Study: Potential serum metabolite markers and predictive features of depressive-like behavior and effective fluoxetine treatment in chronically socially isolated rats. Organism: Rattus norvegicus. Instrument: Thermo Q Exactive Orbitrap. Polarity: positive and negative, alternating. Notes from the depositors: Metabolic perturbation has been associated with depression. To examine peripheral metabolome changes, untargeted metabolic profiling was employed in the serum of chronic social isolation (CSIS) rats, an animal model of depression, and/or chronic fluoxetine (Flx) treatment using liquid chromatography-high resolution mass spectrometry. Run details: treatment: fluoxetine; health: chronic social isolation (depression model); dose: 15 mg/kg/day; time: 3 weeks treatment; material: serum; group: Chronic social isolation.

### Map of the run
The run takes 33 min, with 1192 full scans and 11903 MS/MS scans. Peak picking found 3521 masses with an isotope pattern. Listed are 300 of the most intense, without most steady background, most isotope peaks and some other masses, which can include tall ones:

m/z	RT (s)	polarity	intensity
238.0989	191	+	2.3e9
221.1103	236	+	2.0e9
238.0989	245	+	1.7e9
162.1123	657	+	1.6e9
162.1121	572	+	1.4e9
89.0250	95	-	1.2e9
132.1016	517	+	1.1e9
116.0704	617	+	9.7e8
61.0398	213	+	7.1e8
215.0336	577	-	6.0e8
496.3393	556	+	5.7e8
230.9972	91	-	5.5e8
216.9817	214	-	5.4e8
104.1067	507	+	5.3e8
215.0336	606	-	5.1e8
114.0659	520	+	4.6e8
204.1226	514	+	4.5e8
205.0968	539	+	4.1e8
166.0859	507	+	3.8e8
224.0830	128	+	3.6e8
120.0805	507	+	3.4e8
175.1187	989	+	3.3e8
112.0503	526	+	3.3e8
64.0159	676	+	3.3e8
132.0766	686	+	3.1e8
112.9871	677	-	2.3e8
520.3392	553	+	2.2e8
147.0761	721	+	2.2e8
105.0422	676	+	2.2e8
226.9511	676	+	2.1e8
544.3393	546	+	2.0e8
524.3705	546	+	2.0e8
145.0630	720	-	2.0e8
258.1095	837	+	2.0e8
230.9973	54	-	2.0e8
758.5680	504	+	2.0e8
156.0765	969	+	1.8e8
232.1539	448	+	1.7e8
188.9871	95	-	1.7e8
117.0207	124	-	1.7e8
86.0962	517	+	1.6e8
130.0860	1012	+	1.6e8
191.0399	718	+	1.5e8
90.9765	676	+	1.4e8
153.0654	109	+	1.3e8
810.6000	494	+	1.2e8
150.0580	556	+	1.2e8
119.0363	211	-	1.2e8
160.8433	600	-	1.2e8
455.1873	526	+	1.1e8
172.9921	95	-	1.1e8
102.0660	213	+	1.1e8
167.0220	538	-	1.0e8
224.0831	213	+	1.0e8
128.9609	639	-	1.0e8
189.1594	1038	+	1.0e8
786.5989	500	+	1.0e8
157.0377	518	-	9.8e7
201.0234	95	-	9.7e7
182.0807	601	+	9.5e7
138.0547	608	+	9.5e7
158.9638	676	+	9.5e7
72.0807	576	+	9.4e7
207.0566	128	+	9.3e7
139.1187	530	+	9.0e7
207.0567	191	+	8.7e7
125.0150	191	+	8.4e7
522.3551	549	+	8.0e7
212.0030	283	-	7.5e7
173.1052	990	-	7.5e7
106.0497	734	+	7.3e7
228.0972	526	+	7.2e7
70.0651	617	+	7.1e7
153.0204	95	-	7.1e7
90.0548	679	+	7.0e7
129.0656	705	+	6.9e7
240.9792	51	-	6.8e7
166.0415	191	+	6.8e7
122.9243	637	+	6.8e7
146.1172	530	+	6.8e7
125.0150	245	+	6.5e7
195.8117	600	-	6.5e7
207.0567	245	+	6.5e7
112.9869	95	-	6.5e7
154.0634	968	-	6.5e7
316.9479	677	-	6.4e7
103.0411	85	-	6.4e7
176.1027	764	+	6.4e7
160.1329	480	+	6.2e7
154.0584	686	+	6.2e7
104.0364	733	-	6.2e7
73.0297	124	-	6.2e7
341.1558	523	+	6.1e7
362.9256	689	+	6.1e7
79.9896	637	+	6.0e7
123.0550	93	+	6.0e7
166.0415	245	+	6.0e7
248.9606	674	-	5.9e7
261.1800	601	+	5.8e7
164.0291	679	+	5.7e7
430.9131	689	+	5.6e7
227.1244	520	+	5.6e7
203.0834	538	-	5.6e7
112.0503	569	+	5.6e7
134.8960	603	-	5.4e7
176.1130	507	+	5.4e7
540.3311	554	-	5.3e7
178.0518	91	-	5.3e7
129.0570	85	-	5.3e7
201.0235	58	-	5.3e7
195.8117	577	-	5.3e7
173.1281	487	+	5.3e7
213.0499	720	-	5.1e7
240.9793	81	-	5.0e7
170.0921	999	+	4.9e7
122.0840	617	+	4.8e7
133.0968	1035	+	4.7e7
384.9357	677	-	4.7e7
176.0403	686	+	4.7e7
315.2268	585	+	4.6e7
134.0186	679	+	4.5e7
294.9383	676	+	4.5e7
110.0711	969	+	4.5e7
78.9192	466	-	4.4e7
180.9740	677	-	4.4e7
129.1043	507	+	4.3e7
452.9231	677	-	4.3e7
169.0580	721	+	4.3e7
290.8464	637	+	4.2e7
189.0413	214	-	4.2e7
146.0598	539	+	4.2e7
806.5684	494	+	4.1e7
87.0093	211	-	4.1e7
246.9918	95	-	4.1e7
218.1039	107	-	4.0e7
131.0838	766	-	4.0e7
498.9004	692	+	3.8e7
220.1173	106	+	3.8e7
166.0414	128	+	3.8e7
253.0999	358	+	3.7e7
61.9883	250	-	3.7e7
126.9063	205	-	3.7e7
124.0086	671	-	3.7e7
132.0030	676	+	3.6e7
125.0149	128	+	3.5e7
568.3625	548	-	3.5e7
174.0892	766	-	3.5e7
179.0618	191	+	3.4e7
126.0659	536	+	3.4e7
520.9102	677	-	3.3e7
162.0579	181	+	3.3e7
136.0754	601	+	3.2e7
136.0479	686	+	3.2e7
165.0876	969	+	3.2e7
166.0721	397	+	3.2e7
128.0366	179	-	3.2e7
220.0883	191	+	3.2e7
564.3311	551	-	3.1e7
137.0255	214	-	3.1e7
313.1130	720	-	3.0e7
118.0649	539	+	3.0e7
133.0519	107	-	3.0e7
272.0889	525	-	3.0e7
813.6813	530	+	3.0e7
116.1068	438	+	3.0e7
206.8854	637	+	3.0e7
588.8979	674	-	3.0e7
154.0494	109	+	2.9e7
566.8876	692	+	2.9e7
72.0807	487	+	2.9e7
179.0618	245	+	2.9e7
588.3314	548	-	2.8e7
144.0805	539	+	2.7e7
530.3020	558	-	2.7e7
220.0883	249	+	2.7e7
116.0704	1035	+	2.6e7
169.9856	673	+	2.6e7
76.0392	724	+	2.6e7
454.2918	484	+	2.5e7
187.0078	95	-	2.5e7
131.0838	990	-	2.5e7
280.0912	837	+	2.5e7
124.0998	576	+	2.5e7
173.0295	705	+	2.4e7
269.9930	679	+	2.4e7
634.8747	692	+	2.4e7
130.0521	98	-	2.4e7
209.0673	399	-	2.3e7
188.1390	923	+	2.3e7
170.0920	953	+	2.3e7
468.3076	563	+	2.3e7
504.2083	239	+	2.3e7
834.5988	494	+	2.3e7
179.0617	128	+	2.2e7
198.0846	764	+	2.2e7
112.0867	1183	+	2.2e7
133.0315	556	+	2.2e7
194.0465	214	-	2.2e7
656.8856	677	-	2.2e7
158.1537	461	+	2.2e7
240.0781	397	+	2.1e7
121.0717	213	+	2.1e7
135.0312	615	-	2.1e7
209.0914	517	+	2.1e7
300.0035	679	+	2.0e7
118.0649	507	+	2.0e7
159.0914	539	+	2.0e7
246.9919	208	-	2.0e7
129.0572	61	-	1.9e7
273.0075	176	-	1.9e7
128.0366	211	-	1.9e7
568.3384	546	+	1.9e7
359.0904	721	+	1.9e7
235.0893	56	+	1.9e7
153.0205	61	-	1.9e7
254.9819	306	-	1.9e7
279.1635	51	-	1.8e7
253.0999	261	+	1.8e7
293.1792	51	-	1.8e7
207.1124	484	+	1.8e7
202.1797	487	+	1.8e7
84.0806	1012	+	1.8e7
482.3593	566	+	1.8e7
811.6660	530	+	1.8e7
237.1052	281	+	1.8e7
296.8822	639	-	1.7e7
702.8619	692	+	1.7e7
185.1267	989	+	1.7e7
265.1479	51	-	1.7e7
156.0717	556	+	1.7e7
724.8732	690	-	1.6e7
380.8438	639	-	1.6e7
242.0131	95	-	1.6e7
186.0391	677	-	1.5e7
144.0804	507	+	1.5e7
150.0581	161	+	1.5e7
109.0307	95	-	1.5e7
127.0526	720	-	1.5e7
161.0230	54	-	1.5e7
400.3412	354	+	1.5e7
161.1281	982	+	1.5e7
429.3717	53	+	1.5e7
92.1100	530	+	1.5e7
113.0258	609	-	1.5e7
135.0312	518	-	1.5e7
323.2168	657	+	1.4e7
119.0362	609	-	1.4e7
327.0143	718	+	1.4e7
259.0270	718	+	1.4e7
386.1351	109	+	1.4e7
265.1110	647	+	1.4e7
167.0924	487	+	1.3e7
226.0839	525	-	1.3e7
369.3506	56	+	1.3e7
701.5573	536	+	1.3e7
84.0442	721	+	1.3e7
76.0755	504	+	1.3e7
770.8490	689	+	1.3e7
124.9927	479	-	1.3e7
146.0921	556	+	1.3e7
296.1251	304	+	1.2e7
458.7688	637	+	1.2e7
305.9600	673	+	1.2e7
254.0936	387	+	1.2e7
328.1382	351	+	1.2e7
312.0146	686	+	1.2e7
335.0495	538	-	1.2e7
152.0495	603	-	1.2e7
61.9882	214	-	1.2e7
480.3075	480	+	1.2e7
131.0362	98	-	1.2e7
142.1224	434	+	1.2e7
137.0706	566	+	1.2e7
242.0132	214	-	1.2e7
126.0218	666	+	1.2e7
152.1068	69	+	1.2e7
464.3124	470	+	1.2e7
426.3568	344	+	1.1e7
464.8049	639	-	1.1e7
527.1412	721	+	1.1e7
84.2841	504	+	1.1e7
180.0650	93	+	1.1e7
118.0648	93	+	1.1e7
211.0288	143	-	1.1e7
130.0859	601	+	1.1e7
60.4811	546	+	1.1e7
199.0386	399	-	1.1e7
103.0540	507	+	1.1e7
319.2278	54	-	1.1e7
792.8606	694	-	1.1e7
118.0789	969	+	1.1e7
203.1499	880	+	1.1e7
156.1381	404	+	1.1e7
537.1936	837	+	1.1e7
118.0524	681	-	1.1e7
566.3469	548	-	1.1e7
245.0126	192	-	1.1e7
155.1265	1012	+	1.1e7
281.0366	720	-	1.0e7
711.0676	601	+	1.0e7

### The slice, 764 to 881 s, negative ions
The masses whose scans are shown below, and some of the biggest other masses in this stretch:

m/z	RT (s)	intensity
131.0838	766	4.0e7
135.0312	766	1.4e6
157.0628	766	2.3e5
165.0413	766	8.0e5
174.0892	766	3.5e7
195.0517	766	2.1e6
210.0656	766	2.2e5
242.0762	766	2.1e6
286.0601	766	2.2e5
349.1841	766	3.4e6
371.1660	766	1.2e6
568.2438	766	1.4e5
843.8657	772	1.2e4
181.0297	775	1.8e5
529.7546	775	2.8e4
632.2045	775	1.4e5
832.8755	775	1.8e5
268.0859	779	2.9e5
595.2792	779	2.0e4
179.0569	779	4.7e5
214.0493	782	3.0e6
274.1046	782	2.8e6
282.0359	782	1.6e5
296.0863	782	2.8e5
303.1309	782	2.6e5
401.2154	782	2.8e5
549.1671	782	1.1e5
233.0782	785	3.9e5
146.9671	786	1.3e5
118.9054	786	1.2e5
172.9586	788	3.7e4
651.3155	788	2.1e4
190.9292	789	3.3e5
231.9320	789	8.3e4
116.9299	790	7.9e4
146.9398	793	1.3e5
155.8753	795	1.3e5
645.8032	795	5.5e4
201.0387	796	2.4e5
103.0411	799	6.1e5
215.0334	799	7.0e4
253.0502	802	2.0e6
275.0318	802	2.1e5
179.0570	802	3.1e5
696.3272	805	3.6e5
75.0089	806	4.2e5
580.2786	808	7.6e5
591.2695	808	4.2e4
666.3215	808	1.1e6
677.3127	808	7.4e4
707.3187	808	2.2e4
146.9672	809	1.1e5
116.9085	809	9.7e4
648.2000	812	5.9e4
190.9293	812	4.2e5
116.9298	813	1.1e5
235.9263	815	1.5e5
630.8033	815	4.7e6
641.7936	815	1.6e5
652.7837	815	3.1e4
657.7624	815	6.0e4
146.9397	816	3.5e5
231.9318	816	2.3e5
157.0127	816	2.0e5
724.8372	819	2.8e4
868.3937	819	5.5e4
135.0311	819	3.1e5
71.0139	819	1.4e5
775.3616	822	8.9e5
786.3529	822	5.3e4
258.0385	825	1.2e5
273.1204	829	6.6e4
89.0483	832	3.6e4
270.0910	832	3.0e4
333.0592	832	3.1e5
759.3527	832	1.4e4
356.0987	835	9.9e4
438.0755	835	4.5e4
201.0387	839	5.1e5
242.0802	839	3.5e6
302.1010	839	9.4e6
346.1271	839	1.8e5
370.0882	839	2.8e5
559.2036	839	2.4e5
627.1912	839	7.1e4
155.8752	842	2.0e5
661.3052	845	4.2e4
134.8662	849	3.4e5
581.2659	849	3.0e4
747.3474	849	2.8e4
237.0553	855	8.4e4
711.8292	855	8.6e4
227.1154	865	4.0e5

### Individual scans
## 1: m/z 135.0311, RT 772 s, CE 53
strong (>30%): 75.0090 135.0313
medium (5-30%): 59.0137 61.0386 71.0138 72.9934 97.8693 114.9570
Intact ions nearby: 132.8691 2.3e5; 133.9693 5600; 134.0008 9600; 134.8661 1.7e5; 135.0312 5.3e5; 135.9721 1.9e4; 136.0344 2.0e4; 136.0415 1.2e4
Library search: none. No formula scored well.

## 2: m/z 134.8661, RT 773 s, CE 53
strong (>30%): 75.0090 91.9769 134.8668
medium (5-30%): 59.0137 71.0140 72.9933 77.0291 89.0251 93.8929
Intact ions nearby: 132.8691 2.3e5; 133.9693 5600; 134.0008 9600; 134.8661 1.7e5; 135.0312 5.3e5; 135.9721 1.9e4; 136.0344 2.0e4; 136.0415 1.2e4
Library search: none. No formula scored well. The spectrum may be mixed.

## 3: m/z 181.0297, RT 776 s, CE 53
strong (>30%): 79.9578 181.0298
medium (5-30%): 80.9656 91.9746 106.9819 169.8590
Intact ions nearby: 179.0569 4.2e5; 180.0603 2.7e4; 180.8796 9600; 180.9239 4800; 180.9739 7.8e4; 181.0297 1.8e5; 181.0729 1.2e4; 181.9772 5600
Tentatively NC(=O)CNCCS(=O)(=O)O or a related isomer (C4H10N2O4S, [M-H]-).
Ranked candidates for C4H10N2O4S [M-H]-:
  NC(=O)CNCCS(=O)(=O)O (0.40)
  2-[(2-aminoacetyl)amino]ethanesulfonic acid, NCC(=O)NCCS(=O)(=O)O (0.04)
  not listed (0.56)
Peaks:
  80.9656 HO3S-
  106.9819 C2H3O3S- (loss of C2H6N2O)
  181.0298 C4H9N2O4S- precursor

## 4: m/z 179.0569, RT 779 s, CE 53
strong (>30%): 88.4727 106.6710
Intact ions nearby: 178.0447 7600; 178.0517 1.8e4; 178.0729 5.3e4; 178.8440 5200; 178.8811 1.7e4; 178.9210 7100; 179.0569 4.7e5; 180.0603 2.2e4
Tentative composition C7H7N4O2-. This scan alone may not settle the call. Some main peaks are unassigned, so the spectrum may be mixed.

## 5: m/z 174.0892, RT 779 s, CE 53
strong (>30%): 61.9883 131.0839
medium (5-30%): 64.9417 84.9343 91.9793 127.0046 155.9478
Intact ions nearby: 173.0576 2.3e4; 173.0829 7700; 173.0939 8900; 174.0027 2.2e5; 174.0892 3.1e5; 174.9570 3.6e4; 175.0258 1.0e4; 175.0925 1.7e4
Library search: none. No formula scored well. Precursor loses HNCO to 131.0839.

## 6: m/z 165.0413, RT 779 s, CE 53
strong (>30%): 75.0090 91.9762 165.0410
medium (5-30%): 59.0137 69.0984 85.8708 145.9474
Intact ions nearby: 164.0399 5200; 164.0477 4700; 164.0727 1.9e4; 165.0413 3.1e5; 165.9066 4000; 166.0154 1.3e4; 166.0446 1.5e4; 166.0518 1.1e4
Tentative composition C5H9O6-.
Peaks:
  59.0137 C2H3O2-
  75.0090 C2H3O3- (loss of C3H6O3)
  165.0410 C5H9O6- precursor

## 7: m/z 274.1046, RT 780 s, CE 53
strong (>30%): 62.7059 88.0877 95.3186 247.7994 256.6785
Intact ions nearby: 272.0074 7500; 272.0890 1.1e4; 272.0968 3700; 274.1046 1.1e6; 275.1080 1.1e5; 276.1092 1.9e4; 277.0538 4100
Composition C10H16N3O6-; not identified further. This scan alone may not settle the call. Some main peaks are unassigned, so the spectrum may be mixed.

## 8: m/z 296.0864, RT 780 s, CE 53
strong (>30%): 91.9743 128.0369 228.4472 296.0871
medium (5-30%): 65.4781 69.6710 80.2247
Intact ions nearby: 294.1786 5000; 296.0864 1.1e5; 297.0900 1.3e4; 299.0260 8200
Tentative composition C10H15N3NaO6-. Another ion of the same compound would help confirm this.

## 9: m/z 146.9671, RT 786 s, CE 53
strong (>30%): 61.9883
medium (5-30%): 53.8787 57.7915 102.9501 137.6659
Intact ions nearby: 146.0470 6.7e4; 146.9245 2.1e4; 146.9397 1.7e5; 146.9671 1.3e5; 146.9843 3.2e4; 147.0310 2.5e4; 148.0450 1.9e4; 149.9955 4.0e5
Likely inorganic or metal-containing ion. This scan alone may not settle the call. The spectrum may be mixed.

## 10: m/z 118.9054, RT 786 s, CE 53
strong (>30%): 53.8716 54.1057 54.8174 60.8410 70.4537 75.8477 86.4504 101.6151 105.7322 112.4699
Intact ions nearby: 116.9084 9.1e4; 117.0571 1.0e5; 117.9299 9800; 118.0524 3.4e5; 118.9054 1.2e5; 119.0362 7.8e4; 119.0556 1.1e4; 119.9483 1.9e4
Likely inorganic or metal-containing ion. This scan alone may not settle the call.

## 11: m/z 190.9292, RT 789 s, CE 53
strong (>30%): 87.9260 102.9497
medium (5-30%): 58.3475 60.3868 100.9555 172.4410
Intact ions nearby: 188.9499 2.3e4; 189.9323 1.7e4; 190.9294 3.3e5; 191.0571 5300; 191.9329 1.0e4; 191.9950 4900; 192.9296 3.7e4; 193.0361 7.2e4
Likely inorganic or metal-containing ion. This scan alone may not settle the call.

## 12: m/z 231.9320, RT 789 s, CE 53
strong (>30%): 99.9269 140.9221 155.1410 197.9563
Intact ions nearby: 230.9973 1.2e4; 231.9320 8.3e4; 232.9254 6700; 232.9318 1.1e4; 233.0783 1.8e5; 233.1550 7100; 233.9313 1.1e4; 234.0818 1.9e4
Likely inorganic or metal-containing ion.

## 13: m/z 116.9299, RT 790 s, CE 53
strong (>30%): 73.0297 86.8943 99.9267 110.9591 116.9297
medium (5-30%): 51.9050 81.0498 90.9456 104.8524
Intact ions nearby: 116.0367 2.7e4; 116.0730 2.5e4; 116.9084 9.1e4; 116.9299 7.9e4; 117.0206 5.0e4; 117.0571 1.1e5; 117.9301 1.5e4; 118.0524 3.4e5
Likely inorganic or metal-containing ion. The spectrum may be mixed.

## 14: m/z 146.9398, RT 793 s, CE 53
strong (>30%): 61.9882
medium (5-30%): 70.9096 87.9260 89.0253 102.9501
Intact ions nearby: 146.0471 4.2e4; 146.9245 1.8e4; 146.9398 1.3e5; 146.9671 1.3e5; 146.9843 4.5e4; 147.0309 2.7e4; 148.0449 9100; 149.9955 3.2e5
Likely inorganic or metal-containing ion. This scan alone may not settle the call. The spectrum may be mixed.

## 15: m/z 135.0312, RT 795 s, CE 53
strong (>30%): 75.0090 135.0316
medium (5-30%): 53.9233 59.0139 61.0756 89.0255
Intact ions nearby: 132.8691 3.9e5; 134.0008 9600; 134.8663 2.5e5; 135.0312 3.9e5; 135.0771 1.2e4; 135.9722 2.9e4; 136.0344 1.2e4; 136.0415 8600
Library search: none. No formula scored well. Precursor loses CH2O2 to 89.0255.

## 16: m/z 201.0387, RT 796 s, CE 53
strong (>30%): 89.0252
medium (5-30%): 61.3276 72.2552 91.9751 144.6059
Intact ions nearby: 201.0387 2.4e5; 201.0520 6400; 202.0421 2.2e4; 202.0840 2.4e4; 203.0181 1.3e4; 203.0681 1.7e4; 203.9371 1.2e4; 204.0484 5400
Tentative composition C7H6N4NaO2-. Another ion of the same compound would help confirm this.

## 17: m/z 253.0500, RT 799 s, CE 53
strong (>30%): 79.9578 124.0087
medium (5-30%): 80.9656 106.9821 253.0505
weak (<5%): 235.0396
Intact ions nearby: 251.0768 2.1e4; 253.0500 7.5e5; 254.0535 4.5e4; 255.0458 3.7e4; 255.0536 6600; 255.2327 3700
[M-H]- of C7H14N2O6S, probably Glutaurine, NC(CCC(=O)NCCS(=O)(=O)O)C(=O)O.
Ranked candidates for C7H14N2O6S [M-H]-:
  Glutaurine, NC(CCC(=O)NCCS(=O)(=O)O)C(=O)O (0.81)
  not listed (0.19)
Peaks:
  80.9656 HO3S-
  106.9821 C2H3O3S-
  124.0087 C2H6NO3S- taurine
  235.0396 C7H11N2O5S- (loss of H2O)
  253.0505 C7H13N2O6S- precursor

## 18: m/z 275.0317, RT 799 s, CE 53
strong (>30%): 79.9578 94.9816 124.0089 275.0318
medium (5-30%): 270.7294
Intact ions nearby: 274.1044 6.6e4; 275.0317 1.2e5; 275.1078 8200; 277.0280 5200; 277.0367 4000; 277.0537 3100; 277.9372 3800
Comes out with scan 17, and together they fit one molecule, C7H14N2O6S, as [M-H]- there and [M+Na-2H]- here. Tentatively Glutaurine, NC(CCC(=O)NCCS(=O)(=O)O)C(=O)O (C7H14N2O6S, [M+Na-2H]-). Another ion of the same compound would help confirm this.
Peaks:
  94.9816 CH3O3S-
  275.0318 C7H12N2NaO6S- precursor

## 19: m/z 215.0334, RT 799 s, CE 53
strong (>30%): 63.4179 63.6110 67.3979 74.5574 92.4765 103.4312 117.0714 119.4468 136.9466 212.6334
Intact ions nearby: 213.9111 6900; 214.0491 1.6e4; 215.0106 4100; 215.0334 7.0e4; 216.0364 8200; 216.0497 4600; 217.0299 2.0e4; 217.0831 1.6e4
Tentative composition C7H8ClN4O2-. Another ion of the same compound would help confirm this. Some main peaks are unassigned, so the spectrum may be mixed.

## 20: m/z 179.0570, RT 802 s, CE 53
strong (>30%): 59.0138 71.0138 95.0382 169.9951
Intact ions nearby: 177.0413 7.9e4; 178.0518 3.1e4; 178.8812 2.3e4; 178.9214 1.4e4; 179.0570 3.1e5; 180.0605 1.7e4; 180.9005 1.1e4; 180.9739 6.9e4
Tentative composition C7H7N4O2-.
Peaks:
  59.0138 C2H3O2-
  71.0138 C3H3O2-
  95.0382 C5H5NO-•

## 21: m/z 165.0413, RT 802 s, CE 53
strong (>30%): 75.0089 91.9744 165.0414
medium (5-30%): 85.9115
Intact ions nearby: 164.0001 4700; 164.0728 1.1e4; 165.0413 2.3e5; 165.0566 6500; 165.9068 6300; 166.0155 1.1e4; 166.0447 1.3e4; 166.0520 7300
Tentative composition C6H5N4O2-. Some main peaks are unassigned, so the spectrum may be mixed.

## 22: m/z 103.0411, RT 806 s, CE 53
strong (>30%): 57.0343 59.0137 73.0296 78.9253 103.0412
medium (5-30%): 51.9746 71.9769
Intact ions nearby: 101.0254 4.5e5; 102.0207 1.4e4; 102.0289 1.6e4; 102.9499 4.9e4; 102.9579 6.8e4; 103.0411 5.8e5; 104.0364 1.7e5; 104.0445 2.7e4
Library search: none. No formula scored well.

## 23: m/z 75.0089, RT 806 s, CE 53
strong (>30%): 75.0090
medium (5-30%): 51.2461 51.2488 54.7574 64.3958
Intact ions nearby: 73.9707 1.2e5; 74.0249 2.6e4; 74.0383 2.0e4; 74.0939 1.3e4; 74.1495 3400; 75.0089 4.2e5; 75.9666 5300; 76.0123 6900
Composition C2H3O3-; not identified further. This scan alone may not settle the call.

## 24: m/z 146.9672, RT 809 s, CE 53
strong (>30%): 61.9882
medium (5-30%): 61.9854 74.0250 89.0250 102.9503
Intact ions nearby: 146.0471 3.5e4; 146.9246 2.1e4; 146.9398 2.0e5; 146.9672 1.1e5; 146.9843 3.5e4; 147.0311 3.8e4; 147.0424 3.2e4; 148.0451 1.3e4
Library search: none. No formula scored well. The spectrum may be mixed.

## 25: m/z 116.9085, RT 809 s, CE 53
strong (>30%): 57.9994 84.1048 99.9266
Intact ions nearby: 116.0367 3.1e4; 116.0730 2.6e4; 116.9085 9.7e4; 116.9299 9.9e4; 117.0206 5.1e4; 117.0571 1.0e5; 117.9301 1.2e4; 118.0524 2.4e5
Likely inorganic or metal-containing ion. This scan alone may not settle the call. The spectrum may be mixed.

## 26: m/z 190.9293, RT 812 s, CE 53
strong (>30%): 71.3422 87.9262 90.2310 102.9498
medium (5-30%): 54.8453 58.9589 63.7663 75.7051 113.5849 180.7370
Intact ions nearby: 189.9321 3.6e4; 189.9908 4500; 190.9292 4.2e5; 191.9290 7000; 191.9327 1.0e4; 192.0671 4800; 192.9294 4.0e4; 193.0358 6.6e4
Likely inorganic or metal-containing ion. This scan alone may not settle the call.

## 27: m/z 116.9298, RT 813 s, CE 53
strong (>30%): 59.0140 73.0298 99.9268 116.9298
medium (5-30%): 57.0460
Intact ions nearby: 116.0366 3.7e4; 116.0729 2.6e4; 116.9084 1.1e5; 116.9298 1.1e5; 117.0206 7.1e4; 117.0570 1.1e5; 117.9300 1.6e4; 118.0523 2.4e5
Likely inorganic or metal-containing ion. This scan alone may not settle the call. The spectrum may be mixed.

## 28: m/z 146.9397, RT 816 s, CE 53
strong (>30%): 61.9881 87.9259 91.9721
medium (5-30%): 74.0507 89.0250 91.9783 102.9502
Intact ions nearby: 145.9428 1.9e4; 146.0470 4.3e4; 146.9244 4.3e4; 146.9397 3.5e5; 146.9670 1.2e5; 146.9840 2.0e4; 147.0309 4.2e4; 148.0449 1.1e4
Likely inorganic or metal-containing ion.

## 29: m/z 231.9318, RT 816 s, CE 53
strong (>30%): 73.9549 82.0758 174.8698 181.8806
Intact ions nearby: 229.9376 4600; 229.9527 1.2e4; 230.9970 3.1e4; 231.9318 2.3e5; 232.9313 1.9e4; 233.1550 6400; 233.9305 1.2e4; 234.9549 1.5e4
Likely inorganic or metal-containing ion.

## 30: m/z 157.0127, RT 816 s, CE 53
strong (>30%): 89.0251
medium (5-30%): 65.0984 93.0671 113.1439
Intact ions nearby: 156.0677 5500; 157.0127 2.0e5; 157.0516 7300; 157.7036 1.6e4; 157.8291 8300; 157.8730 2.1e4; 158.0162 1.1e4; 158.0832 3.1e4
Tentative composition C5H2N4NaO-. Another ion of the same compound would help confirm this. Some main peaks are unassigned, so the spectrum may be mixed.

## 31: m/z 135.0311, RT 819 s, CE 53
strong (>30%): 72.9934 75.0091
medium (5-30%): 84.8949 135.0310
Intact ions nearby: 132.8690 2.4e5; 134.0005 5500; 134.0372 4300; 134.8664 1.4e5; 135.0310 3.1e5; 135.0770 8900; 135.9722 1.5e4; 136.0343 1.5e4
Tentative composition C5H3N4O-.

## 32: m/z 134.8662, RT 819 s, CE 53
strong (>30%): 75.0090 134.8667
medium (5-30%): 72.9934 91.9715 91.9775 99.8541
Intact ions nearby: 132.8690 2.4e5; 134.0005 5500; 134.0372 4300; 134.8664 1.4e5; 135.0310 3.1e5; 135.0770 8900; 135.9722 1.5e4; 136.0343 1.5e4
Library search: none. No formula scored well. The spectrum may be mixed.

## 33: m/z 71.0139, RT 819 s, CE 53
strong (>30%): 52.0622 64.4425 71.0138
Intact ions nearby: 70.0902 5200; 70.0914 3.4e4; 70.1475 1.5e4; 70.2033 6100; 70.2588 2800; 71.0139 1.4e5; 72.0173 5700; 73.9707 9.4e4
Tentative composition C3H3O2-. May be an in-source fragment.

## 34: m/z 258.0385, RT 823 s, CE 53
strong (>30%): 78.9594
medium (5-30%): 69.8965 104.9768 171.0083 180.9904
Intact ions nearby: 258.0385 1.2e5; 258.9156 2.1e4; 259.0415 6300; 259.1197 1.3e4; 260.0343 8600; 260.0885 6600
Tentative composition C6H13NO8P-.
Peaks:
  78.9594 O3P-
  180.9904 C4H6O6P- (loss of C2H7NO2)

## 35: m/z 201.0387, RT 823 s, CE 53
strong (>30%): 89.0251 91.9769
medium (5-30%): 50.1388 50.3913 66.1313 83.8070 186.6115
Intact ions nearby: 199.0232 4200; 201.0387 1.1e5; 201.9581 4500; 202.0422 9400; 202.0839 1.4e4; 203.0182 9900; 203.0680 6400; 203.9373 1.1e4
Tentative composition C7H6N4NaO2-. Another ion of the same compound would help confirm this.

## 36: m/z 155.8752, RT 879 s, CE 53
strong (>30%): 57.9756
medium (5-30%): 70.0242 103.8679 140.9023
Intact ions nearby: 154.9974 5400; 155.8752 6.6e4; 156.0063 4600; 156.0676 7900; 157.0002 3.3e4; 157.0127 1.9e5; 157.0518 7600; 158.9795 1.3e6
Likely inorganic or metal-containing ion.

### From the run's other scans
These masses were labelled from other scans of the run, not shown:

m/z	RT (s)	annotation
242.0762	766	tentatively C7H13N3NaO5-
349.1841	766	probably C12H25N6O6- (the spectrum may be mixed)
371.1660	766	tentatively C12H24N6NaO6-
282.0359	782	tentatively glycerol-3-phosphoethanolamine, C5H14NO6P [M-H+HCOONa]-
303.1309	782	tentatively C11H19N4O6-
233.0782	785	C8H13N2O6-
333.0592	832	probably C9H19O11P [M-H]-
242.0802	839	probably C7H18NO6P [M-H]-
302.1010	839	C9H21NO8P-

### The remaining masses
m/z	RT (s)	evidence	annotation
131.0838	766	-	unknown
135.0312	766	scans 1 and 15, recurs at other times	unknown (perhaps background, or a peak's tail)
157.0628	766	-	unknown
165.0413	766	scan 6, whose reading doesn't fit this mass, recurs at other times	unknown (perhaps background, or a peak's tail)
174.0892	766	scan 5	unknown
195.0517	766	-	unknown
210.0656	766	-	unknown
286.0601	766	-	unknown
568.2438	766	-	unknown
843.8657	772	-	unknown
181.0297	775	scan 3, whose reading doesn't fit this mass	unknown
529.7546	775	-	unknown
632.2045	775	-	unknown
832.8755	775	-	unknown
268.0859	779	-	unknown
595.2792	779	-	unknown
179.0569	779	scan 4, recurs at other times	tentatively C7H7N4O2- (the spectrum may be mixed) (perhaps background, or a peak's tail)
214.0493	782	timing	probably [M-H]- of the molecule that gives 282.0359 (tentatively glycerol-3-phosphoethanolamine)
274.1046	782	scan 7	probably C10H16N3O6- (the spectrum may be mixed)
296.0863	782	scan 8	tentatively C10H15N3NaO6-
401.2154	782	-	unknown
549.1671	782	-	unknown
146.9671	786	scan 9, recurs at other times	probably an inorganic or metal-containing ion (perhaps background, or a peak's tail)
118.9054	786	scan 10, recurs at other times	probably an inorganic or metal-containing ion (perhaps background, or a peak's tail)
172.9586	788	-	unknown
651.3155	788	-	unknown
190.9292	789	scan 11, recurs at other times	probably an inorganic or metal-containing ion (perhaps background, or a peak's tail)
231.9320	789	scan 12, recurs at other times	probably an inorganic or metal-containing ion (perhaps background, or a peak's tail)
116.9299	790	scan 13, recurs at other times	probably an inorganic or metal-containing ion (perhaps background, or a peak's tail)
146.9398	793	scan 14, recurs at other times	probably an inorganic or metal-containing ion (perhaps background, or a peak's tail)
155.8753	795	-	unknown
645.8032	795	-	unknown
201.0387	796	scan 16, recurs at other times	tentatively C7H6N4NaO2- (perhaps background, or a peak's tail)
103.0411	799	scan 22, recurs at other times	unknown (perhaps background, or a peak's tail)
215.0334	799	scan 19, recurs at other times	tentatively C7H8ClN4O2- (the spectrum may be mixed) (perhaps background, or a peak's tail)
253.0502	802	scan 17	likely Glutaurine, C7H14N2O6S [M-H]-
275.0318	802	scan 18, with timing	probably [M+Na-2H]- of the molecule that gives 253.0502 (likely Glutaurine)
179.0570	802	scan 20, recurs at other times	tentatively C7H7N4O2- (perhaps background, or a peak's tail)
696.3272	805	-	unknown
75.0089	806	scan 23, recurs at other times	probably C2H3O3- (perhaps background, or a peak's tail)
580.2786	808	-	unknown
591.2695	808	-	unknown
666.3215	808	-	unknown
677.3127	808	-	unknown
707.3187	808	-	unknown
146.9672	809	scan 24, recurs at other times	unknown (perhaps background, or a peak's tail)
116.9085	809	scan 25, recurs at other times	probably an inorganic or metal-containing ion (perhaps background, or a peak's tail)
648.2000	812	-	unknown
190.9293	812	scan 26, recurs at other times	probably an inorganic or metal-containing ion (perhaps background, or a peak's tail)
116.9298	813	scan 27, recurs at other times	probably an inorganic or metal-containing ion (perhaps background, or a peak's tail)
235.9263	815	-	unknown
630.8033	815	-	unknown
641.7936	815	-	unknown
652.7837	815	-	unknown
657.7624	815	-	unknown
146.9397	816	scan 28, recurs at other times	probably an inorganic or metal-containing ion (perhaps background, or a peak's tail)
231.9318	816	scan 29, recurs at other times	probably an inorganic or metal-containing ion (perhaps background, or a peak's tail)
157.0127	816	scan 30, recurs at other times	tentatively C5H2N4NaO- (the spectrum may be mixed) (perhaps background, or a peak's tail)
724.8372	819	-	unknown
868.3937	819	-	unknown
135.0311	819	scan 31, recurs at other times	tentatively C5H3N4O- (perhaps background, or a peak's tail)
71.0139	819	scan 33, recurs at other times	tentatively C3H3O2- (perhaps background, or a peak's tail)
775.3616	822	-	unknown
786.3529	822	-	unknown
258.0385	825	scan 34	tentatively C6H13NO8P-
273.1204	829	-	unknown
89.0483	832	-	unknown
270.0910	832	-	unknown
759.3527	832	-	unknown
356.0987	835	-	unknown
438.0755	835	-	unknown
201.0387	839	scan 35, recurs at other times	tentatively C7H6N4NaO2- (perhaps background, or a peak's tail)
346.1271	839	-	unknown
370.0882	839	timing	probably [M-H+HCOONa]- of the molecule that gives 302.1010 (C9H22NO8P)
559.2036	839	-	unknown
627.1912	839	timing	probably [2M+Na-2H]- of the molecule that gives 302.1010 (C9H22NO8P)
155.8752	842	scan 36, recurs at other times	probably an inorganic or metal-containing ion (perhaps background, or a peak's tail)
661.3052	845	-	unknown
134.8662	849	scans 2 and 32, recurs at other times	unknown (perhaps background, or a peak's tail)
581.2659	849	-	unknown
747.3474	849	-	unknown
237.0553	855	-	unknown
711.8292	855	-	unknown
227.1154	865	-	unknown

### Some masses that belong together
- At 782 s, 2 masses probably come from one molecule, tentatively glycerol-3-phosphoethanolamine (C5H14NO6P): 282.0359 [M-H+HCOONa]- and 214.0493 [M-H]-.
- At 802 s, 2 masses probably come from one molecule, likely Glutaurine (C7H14N2O6S): 253.0502 [M-H]- and 275.0318 [M+Na-2H]-.
- At 839 s, 3 masses probably come from one molecule, C9H22NO8P: 302.1010 [M-H]-, 370.0882 [M-H+HCOONa]- and 627.1912 [2M+Na-2H]-.